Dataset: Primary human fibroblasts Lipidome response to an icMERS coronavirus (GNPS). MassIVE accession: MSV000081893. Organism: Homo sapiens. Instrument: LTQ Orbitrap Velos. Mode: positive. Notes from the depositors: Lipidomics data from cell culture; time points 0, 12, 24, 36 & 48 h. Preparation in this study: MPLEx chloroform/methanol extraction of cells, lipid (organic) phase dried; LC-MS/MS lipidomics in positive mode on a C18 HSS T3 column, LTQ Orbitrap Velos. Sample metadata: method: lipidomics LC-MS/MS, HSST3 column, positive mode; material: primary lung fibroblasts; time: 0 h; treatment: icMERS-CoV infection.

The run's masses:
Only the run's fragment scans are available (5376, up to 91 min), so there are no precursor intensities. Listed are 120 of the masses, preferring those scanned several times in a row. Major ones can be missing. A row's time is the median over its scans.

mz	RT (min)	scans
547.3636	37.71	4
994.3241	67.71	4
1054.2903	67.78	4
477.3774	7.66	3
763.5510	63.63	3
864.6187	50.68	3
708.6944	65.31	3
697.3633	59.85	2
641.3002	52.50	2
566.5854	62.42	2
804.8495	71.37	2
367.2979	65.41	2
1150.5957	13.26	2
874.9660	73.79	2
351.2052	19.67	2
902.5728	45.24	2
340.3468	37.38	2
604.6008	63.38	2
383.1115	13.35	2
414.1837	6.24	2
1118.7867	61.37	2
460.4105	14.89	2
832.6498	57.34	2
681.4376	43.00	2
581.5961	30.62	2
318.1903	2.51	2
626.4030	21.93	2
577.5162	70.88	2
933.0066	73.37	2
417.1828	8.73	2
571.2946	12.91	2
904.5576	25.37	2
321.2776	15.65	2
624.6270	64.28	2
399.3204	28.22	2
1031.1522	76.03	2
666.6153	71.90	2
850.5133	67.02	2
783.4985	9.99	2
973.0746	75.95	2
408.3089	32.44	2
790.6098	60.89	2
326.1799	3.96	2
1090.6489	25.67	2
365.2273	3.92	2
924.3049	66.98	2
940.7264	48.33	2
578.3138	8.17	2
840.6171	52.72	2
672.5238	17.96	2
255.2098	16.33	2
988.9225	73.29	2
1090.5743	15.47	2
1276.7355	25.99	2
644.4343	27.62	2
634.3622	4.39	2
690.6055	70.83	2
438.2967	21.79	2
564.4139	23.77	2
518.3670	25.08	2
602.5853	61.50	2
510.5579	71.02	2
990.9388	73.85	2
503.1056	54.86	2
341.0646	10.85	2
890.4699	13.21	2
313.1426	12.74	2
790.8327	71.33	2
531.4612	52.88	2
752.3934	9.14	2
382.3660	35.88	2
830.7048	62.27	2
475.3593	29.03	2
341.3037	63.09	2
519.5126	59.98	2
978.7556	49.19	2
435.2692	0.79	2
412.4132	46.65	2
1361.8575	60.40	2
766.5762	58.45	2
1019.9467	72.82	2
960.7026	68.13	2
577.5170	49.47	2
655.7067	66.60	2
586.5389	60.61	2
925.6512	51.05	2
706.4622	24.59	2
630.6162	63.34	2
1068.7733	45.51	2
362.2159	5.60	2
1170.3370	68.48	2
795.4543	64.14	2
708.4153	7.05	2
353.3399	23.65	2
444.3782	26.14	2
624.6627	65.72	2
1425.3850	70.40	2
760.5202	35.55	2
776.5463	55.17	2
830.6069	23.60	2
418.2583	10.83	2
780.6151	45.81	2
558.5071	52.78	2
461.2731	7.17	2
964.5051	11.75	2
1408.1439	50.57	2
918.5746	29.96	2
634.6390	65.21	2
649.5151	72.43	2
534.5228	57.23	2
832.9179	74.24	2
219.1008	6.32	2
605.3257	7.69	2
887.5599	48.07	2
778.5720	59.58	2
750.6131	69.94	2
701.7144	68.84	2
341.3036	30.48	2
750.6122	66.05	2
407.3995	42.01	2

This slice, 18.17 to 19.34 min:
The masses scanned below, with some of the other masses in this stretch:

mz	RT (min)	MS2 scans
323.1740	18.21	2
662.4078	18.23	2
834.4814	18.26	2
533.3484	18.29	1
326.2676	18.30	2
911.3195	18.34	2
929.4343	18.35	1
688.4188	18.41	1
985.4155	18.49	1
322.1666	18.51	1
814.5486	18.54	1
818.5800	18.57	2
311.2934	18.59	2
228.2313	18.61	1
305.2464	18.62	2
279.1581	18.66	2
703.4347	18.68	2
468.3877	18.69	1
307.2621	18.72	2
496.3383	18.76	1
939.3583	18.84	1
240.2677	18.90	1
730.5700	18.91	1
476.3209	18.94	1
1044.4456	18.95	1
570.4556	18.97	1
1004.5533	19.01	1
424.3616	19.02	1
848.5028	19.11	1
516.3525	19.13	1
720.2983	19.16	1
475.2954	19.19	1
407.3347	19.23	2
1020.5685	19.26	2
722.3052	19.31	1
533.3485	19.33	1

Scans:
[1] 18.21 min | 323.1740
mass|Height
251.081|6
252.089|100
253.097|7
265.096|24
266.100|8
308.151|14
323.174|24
Tentatively 1-(methylamino)-4-(pentylamino)anthracene-9,10-dione, CCCCCNc1ccc(NC)c2c1C(=O)c1ccccc1C2=O or a related isomer (C20H22N2O2, [M+H]+). Likely class: Anthracenes.
Peak assignments: 323.174 precursor | 308.151 C19H20N2O2+• | 265.096 C16H13N2O2+ (C4H10 lost) | 253.097 C15H13N2O2+ (C5H10 lost) | 252.089 C15H12N2O2+• | 251.081 C15H11N2O2+ (C5H12 lost)

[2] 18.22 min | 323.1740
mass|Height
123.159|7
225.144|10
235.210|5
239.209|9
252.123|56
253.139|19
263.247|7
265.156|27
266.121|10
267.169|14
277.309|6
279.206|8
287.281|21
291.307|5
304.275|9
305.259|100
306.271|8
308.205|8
Composition C20H23N2O2+; not identified further. This scan alone may not settle the call.

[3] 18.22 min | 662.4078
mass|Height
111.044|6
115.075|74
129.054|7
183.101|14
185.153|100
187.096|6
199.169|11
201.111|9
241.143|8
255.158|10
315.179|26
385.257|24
Candidate ion formulas, none certain: C33H60NO12+, score 0.61. If right, neutral C33H56O12, [M+NH4]+. If C33H60NO12+: assigned ions: 385.257 C21H37O6+, 315.179 C16H27O6+, 255.158 C14H23O4+, 241.143 C13H21O4+, 201.111 C10H17O4+, 199.169 C12H23O2+, 187.096 C9H15O4+, 185.153 C11H21O2+, 183.101 C10H15O3+, 129.054 C6H9O3+, 115.075 C6H11O2+, 111.044 C6H7O2+.

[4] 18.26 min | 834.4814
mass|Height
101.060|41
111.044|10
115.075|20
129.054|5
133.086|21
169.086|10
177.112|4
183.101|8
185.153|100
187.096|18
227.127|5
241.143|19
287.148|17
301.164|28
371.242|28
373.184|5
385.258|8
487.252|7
Tentative composition C41H72NO16+.
Peak assignments: 487.252 C24H39O10+ | 385.258 C21H37O6+ | 373.184 C18H29O8+ | 371.242 C20H35O6+ | 301.164 C15H25O6+ | 287.148 C14H23O6+ | 241.143 C13H21O4+ | 227.127 C12H19O4+ | 187.096 C9H15O4+ | 185.153 C11H21O2+ | 183.101 C10H15O3+ | 177.112 C8H17O4+ | 169.086 C9H13O3+ | 133.086 C6H13O3+ | 129.054 C6H9O3+ | 115.075 C6H11O2+ | 111.044 C6H7O2+ | 101.060 C5H9O2+

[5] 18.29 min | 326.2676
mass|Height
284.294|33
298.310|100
Tentative composition C19H36NO3+. This scan alone may not settle the call.

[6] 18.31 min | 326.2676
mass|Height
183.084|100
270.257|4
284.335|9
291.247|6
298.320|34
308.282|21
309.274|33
Tentative composition C19H36NO3+. This scan alone may not settle the call. Much of the strong signal is not assigned to this ion.

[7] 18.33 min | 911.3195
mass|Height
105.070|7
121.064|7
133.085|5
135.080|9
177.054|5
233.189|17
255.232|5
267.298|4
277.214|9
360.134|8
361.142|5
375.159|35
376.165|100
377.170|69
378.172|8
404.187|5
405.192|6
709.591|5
Small ions: 135.080 C9H11O+, 133.085 C6H13O3+, 105.070 C8H9+.

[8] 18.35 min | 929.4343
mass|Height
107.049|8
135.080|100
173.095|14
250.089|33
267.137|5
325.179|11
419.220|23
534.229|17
Small ions: 135.080 C9H11O+, 107.049 C7H7O+.

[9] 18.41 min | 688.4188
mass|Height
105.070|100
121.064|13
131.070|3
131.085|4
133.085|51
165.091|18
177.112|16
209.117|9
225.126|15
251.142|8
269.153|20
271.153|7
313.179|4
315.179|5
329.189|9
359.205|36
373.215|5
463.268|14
Candidate ion formulas, none certain: C42H58NO7+, score 0.41. Small ions: 133.085 C6H13O3+, 121.064 C8H9O+, 105.070 C8H9+.

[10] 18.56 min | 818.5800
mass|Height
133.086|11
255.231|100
Likely CCCCCCCCCCCCCC(=O)OCCOCCOCCOCCOCCOCCOCCOCCOCCOCCOCCOCCOCCO or a close isomer (C40H80O15, [M+NH4]+). Likely class: Fatty Acyls. This scan alone may not settle the call.
Peak assignments: 255.231 C16H31O2+ | 133.086 C6H13O3+

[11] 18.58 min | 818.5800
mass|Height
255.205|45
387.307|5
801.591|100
Composition C40H84NO15+; not identified further. This scan alone may not settle the call. Much of the strong signal is not assigned to this ion.

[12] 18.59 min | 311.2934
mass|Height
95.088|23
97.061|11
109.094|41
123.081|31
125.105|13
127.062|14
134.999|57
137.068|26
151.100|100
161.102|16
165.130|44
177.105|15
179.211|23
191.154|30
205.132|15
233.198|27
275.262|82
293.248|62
Tentative composition C20H39O2+. Much of the strong signal is not assigned to this ion.

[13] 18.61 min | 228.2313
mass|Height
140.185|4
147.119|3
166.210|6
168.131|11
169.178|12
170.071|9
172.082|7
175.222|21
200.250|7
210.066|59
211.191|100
Tentative composition C14H30NO+. Much of the strong signal is not assigned to this ion.

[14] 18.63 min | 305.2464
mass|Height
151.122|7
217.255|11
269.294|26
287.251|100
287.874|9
Tentative composition C20H33O2+. Much of the strong signal is not assigned to this ion.

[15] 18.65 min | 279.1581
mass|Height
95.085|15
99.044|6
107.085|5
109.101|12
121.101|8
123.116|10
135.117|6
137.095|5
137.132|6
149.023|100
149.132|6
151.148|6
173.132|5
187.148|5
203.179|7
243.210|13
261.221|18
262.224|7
C16H23O4+; most likely C16H22O4 as [M+H]+. No structure assigned. Likely class: Benzene and substituted derivatives.
Peak assignments: 187.148 C14H19+ (C2H4O4 lost) | 173.132 C13H17+ (C3H6O4 lost) | 151.148 C11H19+ (C5H4O4 lost) | 149.132 C11H17+ (C5H6O4 lost) | 149.023 C8H5O3+ (C8H18O lost) | 137.132 C10H17+ (C6H6O4 lost) | 137.095 C9H13O+ (C7H10O3 lost) | 135.117 C10H15+ (C6H8O4 lost) | 123.116 C9H15+ (C7H8O4 lost) | 121.101 C9H13+ (C7H10O4 lost) | 109.101 C8H13+ (C8H10O4 lost) | 107.085 C8H11+ (C8H12O4 lost) | 99.044 C5H7O2+ (C11H16O2 lost) | 95.085 C7H11+ (C9H12O4 lost)

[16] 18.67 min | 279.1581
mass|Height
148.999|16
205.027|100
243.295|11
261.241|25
Composition C16H23O4+; not identified further. This scan alone may not settle the call. Much of the strong signal is not assigned to this ion.

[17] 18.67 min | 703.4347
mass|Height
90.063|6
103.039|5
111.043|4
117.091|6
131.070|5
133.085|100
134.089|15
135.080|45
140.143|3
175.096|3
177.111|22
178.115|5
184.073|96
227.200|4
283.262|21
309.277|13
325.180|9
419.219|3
Small ions: 135.080 C9H11O+, 133.085 C6H13O3+, 131.070 C6H11O3+, 117.091 C6H13O2+, 103.039 C4H7O3+.

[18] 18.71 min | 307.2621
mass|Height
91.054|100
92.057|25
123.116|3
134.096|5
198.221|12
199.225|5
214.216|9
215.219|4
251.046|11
A weak lead: FA 18:3 ethyl ester, C20H34O2, [M+H]+.
Peak assignments: 91.054 C7H7+

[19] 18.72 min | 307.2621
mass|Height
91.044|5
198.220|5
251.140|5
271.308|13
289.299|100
Composition C20H35O2+; not identified further. This scan alone may not settle the call. Much of the strong signal is not assigned to this ion.

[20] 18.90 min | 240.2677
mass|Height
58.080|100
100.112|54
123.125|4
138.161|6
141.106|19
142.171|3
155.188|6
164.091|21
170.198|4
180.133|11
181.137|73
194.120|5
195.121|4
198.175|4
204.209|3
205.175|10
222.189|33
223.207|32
Tentative composition C16H34N+. Much of the strong signal is not assigned to this ion.

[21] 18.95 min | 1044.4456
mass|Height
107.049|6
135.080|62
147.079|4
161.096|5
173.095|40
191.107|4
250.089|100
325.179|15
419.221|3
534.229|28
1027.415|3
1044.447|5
Small ions: 135.080 C9H11O+, 107.049 C7H7O+.

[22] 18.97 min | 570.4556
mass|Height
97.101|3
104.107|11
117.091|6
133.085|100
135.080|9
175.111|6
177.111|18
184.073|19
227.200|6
C29H64NO9+; most likely C29H60O9 as [M+NH4]+. No structure assigned. Likely class: Organooxygen compounds.
Candidates for C29H60O9 [M+NH4]+, with the chance of each: 0.44 CCCCCCCCCCCCCOCCOCCOCCOCCOCCOCCOCCOCCO | 0.05 CC(C)CCCCCCCCCCOCCOCCOCCOCCOCCOCCOCCOCCO | 0.51 none of these
Peak assignments: 227.200 C14H27O2+ | 177.111 C8H17O4+ | 175.111 C12H15O+ | 135.080 C9H11O+ | 133.085 C6H13O3+ | 117.091 C6H13O2+

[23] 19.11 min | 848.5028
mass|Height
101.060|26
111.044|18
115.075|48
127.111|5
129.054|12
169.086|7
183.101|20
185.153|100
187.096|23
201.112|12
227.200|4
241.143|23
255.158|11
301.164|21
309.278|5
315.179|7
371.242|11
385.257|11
Small ions: 129.054 C6H9O3+, 127.111 C8H15O+, 115.075 C6H11O2+, 111.044 C6H7O2+, 101.060 C5H9O2+.

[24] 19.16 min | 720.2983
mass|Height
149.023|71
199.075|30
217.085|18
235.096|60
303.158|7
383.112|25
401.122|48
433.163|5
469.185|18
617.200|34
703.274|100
Tentative composition C39H46NO12+.
Peak assignments: 703.274 C39H43O12+ (NH3 lost) | 617.200 C34H33O11+ (C5H13NO lost) | 469.185 C26H29O8+ | 433.163 C26H25O6+ | 401.122 C21H21O8+ | 383.112 C21H19O7+ | 303.158 C18H23O4+ | 235.096 C13H15O4+ | 217.085 C13H13O3+ | 199.075 C13H11O2+ | 149.023 C8H5O3+

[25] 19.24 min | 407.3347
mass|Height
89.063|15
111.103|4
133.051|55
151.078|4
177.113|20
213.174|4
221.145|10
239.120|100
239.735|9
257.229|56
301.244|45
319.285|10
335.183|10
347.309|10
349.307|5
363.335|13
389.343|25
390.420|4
Composition C22H47O6+; not identified further. This scan alone may not settle the call. Much of the strong signal is not assigned to this ion.

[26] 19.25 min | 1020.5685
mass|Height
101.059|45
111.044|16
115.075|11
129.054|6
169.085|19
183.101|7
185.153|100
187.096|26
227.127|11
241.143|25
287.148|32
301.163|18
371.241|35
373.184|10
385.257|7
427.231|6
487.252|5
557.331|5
Small ions: 129.054 C6H9O3+, 115.075 C6H11O2+, 111.044 C6H7O2+, 101.059 C5H9O2+.

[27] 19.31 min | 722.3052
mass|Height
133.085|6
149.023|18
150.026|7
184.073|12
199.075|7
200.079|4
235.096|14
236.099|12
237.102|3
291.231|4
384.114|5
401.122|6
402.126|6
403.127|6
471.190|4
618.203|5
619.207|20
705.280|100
Candidate ion formulas, none certain: C41H44N3O9+, score 0.24. Mass differences fit NH3 to 705.280. Small ions: 133.085 C6H13O3+.

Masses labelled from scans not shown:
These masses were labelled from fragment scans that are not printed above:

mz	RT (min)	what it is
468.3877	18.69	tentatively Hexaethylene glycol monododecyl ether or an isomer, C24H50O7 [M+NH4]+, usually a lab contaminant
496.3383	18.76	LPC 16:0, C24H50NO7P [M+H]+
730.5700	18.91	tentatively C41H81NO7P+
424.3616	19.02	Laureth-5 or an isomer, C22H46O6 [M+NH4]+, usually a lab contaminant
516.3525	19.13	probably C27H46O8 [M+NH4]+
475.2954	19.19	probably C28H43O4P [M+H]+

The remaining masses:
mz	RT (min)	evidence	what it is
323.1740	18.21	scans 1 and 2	tentatively 1-(methylamino)-4-(pentylamino)anthracene-9,10-dione or an isomer, C20H22N2O2 [M+H]+
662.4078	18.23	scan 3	unknown
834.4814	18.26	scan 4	tentatively C41H72NO16+
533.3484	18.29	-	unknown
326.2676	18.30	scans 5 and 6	tentatively C19H36NO3+
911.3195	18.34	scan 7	unknown
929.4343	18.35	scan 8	unknown
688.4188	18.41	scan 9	unknown
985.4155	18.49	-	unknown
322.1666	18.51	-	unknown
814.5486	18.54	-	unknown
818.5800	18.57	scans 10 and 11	likely CCCCCCCCCCCCCC(=O)OCCOCCOCCOCCOCCOCCOCCOCCOCCOCCOCCOCCOCCO or an isomer, C40H80O15 [M+NH4]+, usually a lab contaminant
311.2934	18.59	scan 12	tentatively C20H39O2+ (the spectrum may be mixed)
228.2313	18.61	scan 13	tentatively C14H30NO+ (the spectrum may be mixed)
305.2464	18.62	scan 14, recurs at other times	tentatively C20H33O2+ (the spectrum may be mixed) (perhaps background, or a peak's tail)
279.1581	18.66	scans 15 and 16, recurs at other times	probably C16H22O4 [M+H]+ (perhaps background, or a peak's tail)
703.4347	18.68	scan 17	unknown
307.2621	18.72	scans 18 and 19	tentatively FA 18:3 ethyl ester, C20H34O2 [M+H]+
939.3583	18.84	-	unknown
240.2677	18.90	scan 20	tentatively C16H34N+ (the spectrum may be mixed)
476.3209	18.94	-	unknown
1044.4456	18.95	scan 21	unknown
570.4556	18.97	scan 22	probably C29H60O9 [M+NH4]+
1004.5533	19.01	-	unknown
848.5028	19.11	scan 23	unknown
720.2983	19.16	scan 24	tentatively C39H46NO12+
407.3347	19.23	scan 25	probably C22H47O6+ (the spectrum may be mixed)
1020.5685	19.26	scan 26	unknown
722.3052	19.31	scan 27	unknown
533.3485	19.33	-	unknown